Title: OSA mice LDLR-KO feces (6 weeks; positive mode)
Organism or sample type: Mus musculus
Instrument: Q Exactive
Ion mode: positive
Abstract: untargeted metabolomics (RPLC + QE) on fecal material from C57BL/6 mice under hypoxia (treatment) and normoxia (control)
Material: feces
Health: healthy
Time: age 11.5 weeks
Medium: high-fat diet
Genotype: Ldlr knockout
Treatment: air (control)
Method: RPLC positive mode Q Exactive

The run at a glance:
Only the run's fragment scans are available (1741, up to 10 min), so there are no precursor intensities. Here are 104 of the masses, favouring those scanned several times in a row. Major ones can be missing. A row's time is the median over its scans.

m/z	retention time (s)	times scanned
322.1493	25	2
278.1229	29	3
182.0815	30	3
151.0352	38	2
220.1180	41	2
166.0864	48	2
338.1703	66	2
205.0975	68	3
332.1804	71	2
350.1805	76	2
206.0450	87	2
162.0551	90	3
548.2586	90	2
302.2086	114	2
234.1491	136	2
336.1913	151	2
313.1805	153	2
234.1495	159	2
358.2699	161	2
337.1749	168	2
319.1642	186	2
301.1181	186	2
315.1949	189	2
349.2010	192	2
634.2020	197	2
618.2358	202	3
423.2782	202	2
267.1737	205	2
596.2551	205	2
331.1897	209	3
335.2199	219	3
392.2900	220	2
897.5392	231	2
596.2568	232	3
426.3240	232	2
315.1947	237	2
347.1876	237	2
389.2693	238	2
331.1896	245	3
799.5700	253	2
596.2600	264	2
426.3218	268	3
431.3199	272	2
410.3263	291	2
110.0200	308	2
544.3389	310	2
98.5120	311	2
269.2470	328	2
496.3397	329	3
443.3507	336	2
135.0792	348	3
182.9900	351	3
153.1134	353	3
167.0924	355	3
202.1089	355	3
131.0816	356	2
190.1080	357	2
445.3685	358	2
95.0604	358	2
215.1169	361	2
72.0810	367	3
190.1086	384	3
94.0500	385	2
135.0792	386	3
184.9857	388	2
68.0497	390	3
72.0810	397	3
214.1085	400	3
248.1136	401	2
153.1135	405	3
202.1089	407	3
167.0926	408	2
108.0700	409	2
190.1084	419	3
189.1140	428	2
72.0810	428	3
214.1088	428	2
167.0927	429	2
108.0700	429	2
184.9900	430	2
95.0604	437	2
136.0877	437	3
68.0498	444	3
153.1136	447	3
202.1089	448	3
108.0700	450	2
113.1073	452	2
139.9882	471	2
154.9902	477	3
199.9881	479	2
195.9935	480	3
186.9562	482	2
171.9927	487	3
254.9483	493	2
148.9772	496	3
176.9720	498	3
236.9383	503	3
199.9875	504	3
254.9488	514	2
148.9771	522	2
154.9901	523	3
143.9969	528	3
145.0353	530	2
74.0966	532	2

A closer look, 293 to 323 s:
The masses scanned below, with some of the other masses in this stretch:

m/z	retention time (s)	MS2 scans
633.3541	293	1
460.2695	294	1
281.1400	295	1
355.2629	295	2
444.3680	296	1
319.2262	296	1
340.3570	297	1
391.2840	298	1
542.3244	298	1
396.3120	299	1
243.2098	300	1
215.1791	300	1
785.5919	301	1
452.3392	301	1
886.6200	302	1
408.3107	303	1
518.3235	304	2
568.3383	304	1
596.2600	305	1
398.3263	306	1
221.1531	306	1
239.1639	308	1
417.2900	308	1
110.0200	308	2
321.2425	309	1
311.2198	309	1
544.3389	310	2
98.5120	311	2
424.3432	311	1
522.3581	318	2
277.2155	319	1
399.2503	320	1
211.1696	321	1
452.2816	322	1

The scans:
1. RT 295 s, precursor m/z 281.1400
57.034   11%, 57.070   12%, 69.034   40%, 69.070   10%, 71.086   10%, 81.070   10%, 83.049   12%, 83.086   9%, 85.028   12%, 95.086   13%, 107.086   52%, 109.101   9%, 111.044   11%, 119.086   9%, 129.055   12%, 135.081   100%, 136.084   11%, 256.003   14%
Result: Composition C15H21O5+; not identified further. Estimated probability 1.00.
Possible structures for C15H22O6 [M+H-H2O]+ (probability): Cc1ccc(C2OC(CO)C(O)C(C(O)CO)O2)cc1C 0.18 | Cc1ccc(C2OCC(O)C(C(O)C(O)CO)O2)cc1C 0.08 | not listed 0.74
Assigned peaks: 57.034 C3H5O+ | 57.070 C4H9+ | 69.034 C4H5O+ | 69.070 C5H9+ | 71.086 C5H11+ | 81.070 C6H9+ | 83.049 C5H7O+ | 83.086 C6H11+ | 85.028 C4H5O2+ | 95.086 C7H11+ | 107.086 C8H11+ | 109.101 C8H13+ | 111.044 C6H7O2+ | 119.086 C9H11+ | 129.055 C6H9O3+ | 135.081 C9H11O+

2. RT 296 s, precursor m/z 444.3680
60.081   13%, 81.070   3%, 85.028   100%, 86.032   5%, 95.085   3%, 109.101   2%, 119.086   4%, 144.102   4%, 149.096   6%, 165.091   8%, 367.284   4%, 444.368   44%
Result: Fragments are those of a acylcarnitine. Mass fits CAR 18:0;O, C25H49NO5, as [M+H]+.
Assigned peaks: 60.081 C3H10N+ | 85.028 C4H5O2+ | 119.086 C9H11+ | 149.096 C10H13O+ | 165.091 C10H13O2+ | 444.368 precursor

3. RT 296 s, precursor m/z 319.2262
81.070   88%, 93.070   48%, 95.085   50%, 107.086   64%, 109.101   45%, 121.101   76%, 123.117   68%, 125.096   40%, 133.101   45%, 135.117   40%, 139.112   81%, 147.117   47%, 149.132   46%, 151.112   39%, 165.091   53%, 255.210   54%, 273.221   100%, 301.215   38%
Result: Composition C20H31O3+; not identified further. Estimated probability 1.00.
Assigned peaks: 81.070 C6H9+ | 93.070 C7H9+ | 95.085 C7H11+ | 107.086 C8H11+ | 109.101 C8H13+ | 121.101 C9H13+ | 123.117 C9H15+ | 125.096 C8H13O+ | 133.101 C10H13+ | 135.117 C10H15+ | 139.112 C9H15O+ | 147.117 C11H15+ | 149.132 C11H17+ | 151.112 C10H15O+ | 165.091 C10H13O2+ | 255.210 C19H27+ (loss of CH2O2 + H2O) | 273.221 C19H29O+ (loss of CH2O2) | 301.215 C20H29O2+ (loss of H2O)

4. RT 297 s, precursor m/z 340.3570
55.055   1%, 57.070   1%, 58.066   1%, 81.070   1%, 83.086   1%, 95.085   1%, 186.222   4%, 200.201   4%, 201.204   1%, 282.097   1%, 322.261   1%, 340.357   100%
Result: Composition C22H46NO+; not identified further. Estimated probability 1.00.
Assigned peaks: 55.055 C4H7+ | 57.070 C4H9+ | 58.066 C3H8N+ | 81.070 C6H9+ | 83.086 C6H11+ | 95.085 C7H11+ | 186.222 C12H28N+ | 200.201 C12H26NO+ | 340.357 precursor

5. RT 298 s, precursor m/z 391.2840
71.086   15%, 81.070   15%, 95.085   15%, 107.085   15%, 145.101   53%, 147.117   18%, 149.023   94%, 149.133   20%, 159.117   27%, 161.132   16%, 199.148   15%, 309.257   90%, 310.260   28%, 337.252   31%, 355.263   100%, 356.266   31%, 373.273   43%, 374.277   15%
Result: C24H38O4, [M+H]+: 12-Ketolithocholic acid or an isomer (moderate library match). CC(CCC(=O)O)C1CCC2C3CCC4CC(O)CCC4(C)C3CC(=O)C12C.
Assigned peaks: 81.070 C6H9+ | 95.085 C7H11+ | 107.085 C8H11+ | 145.101 C11H13+ | 147.117 C11H15+ | 149.133 C11H17+ | 159.117 C12H15+ | 161.132 C12H17+ | 199.148 C15H19+ | 309.257 C23H33+ | 337.252 C24H33O+ (loss of 3 H2O) | 355.263 C24H35O2+ (loss of 2 H2O) | 373.273 C24H37O3+ (loss of H2O)

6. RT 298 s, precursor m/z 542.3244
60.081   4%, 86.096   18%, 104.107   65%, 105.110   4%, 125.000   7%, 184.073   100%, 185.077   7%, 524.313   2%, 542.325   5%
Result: LPC 20:5, C28H48NO7P, [M+H]+; lysophosphatidylcholine by its class-specific fragments.
Assigned peaks: 60.081 C3H10N+ | 86.096 C5H12N+ | 104.107 C5H14NO+ | 125.000 C2H6O4P+ | 184.073 C5H15NO4P+ | 542.325 precursor

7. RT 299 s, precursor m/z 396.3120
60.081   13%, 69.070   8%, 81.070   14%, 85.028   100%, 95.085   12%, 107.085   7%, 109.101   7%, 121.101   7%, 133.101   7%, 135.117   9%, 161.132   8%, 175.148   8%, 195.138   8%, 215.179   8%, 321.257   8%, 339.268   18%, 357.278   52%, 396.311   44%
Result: Composition C23H42NO4+; not identified further. Estimated probability 1.00. Class: Fatty Acyls.
Assigned peaks: 60.081 C3H10N+ | 69.070 C5H9+ | 81.070 C6H9+ | 85.028 C4H5O2+ | 95.085 C7H11+ | 107.085 C8H11+ | 109.101 C8H13+ | 121.101 C9H13+ | 133.101 C10H13+ | 135.117 C10H15+ | 161.132 C12H17+ | 175.148 C13H19+ | 195.138 C12H19O2+ | 215.179 C16H23+ | 396.311 precursor

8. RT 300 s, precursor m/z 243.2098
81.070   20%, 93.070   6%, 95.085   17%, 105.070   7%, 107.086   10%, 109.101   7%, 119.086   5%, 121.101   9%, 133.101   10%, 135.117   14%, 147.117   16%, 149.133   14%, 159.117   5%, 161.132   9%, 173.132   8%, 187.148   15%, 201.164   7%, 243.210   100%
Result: Composition C18H27+; not identified further. Estimated probability 1.00.
Assigned peaks: 81.070 C6H9+ | 93.070 C7H9+ | 95.085 C7H11+ | 105.070 C8H9+ | 107.086 C8H11+ | 109.101 C8H13+ | 119.086 C9H11+ | 121.101 C9H13+ | 133.101 C10H13+ | 135.117 C10H15+ | 147.117 C11H15+ (loss of C7H12) | 149.133 C11H17+ (loss of C7H10) | 159.117 C12H15+ (loss of C6H12) | 161.132 C12H17+ (loss of C6H10) | 173.132 C13H17+ (loss of C5H10) | 187.148 C14H19+ (loss of C4H8) | 201.164 C15H21+ (loss of C3H6) | 243.210 precursor

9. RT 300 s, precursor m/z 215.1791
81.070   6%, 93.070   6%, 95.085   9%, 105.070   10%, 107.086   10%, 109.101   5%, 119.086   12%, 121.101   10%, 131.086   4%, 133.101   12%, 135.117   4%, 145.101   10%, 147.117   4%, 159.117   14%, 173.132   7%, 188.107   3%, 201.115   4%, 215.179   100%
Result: Composition C16H23+; not identified further. May be an in-source fragment. Estimated probability 1.00.
Assigned peaks: 81.070 C6H9+ | 93.070 C7H9+ | 95.085 C7H11+ | 105.070 C8H9+ | 107.086 C8H11+ | 109.101 C8H13+ | 119.086 C9H11+ (loss of C7H12) | 121.101 C9H13+ (loss of C7H10) | 131.086 C10H11+ (loss of C6H12) | 133.101 C10H13+ (loss of C6H10) | 135.117 C10H15+ (loss of C6H8) | 145.101 C11H13+ (loss of C5H10) | 147.117 C11H15+ (loss of C5H8) | 159.117 C12H15+ (loss of C4H8) | 173.132 C13H17+ (loss of C3H6) | 215.179 precursor

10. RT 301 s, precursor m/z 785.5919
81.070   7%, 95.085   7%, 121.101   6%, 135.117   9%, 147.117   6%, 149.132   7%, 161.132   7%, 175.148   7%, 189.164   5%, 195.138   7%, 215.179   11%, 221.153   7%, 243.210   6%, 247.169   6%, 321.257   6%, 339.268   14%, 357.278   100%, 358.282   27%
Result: Composition C48H81O8+; not identified further. Estimated probability 1.00.
Possible structures for C24H40O4 [2M+H]+ (probability): ChenoDeoxyCholic acid, CC(CCC(=O)O)C1CCC2C3C(O)CC4CC(O)CCC4(C)C3CCC12C 0.27 | Deoxycholic acid, CC(CCC(=O)O)C1CCC2C3CCC4CC(O)CCC4(C)C3CC(O)C12C 0.16 | Hyodeoxycholic acid, CC(CCC(=O)O)C1CCC2C3CC(O)C4CC(O)CCC4(C)C3CCC12C 0.13 | 1beta,3alpha-Dihydroxy-5beta-cholan-24-oic Acid, CC(CCC(=O)O)C1CCC2C3CCC4CC(O)CC(O)C4(C)C3CCC12C 0.09 | CC(CCC(=O)O)C1CCC2C3CCC4CC(O)CCC4(C)C3C(O)CC12C 0.08 | not listed 0.27
Assigned peaks: 81.070 C6H9+ | 95.085 C7H11+ | 121.101 C9H13+ | 135.117 C10H15+ | 147.117 C11H15+ | 149.132 C11H17+ | 161.132 C12H17+ | 175.148 C13H19+ | 189.164 C14H21+ | 195.138 C12H19O2+ | 215.179 C16H23+ | 221.153 C14H21O2+ | 243.210 C18H27+ | 247.169 C16H23O2+ | 321.257 C24H33+ | 339.268 C24H35O+ | 357.278 C24H37O2+

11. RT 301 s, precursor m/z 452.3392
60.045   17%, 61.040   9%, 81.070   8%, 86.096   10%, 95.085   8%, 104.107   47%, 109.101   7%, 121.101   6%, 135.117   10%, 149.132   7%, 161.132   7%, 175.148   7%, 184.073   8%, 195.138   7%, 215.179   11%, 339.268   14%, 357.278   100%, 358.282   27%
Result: Composition C26H46NO5+; not identified further. Estimated probability 0.99.
Assigned peaks: 81.070 C6H9+ | 95.085 C7H11+ | 109.101 C8H13+ | 121.101 C9H13+ | 135.117 C10H15+ | 149.132 C11H17+ | 161.132 C12H17+ | 175.148 C13H19+ | 195.138 C12H19O2+ | 215.179 C16H23+ | 339.268 C24H35O+ | 357.278 C24H37O2+

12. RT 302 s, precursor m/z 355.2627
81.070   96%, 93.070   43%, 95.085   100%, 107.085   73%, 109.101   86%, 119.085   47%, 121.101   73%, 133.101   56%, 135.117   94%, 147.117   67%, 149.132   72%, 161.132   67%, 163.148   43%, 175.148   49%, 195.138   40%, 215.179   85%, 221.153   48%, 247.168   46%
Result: Composition C24H35O2+; not identified further. Estimated probability 1.00. Class: Steroids and steroid derivatives.
Assigned peaks: 81.070 C6H9+ | 93.070 C7H9+ | 95.085 C7H11+ | 107.085 C8H11+ | 109.101 C8H13+ | 119.085 C9H11+ | 121.101 C9H13+ | 133.101 C10H13+ | 135.117 C10H15+ | 147.117 C11H15+ | 149.132 C11H17+ | 161.132 C12H17+ | 163.148 C12H19+ | 175.148 C13H19+ | 195.138 C12H19O2+ | 215.179 C16H23+ | 221.153 C14H21O2+ | 247.168 C16H23O2+

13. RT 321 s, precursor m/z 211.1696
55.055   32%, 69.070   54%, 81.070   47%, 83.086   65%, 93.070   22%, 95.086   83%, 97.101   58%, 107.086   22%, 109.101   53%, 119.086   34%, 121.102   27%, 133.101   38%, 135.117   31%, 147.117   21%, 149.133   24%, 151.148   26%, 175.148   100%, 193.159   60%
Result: Precursor loses H2O to 193.159, 2 H2O to 175.148, C2H4O2 to 151.148. Low-mass fragments fit 151.148 C11H19+, 149.133 C11H17+, 135.117 C10H15+, 121.102 C9H13+, 109.101 C8H13+, 107.086 C8H11+, 97.101 C7H13+, 95.086 C7H11+, 93.070 C7H9+, 83.086 C6H11+, 81.070 C6H9+, 69.070 C5H9+, 55.055 C4H7+. No formula scored well. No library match.

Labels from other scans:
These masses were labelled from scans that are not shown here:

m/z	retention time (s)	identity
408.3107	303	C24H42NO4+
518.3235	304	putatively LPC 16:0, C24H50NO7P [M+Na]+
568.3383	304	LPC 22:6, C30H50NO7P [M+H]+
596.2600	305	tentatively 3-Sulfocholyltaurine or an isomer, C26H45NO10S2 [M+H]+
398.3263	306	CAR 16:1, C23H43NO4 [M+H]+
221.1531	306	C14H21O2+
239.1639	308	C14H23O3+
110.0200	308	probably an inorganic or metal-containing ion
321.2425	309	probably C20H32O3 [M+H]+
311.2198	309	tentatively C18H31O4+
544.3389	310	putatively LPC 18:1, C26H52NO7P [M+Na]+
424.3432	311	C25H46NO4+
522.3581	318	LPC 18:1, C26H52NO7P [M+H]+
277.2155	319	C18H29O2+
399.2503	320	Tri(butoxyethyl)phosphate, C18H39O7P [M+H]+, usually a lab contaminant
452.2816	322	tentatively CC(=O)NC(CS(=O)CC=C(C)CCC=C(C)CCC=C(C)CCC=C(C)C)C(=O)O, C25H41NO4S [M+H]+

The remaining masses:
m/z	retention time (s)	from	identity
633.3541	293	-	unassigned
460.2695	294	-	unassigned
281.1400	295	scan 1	C15H21O5+
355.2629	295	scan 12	C24H35O2+
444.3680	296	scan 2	CAR 18:0;O, C25H49NO5 [M+H]+
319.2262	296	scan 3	C20H31O3+
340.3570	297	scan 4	C22H46NO+
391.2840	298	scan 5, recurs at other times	tentatively 12-Ketolithocholic acid or an isomer, C24H38O4 [M+H]+ (perhaps background, or a peak's tail)
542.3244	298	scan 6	LPC 20:5, C28H48NO7P [M+H]+
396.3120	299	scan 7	C23H42NO4+
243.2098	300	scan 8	C18H27+
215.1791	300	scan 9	C16H23+
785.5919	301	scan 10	C48H81O8+
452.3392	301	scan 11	C26H46NO5+
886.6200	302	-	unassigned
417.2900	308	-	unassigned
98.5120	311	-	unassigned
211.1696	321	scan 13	unassigned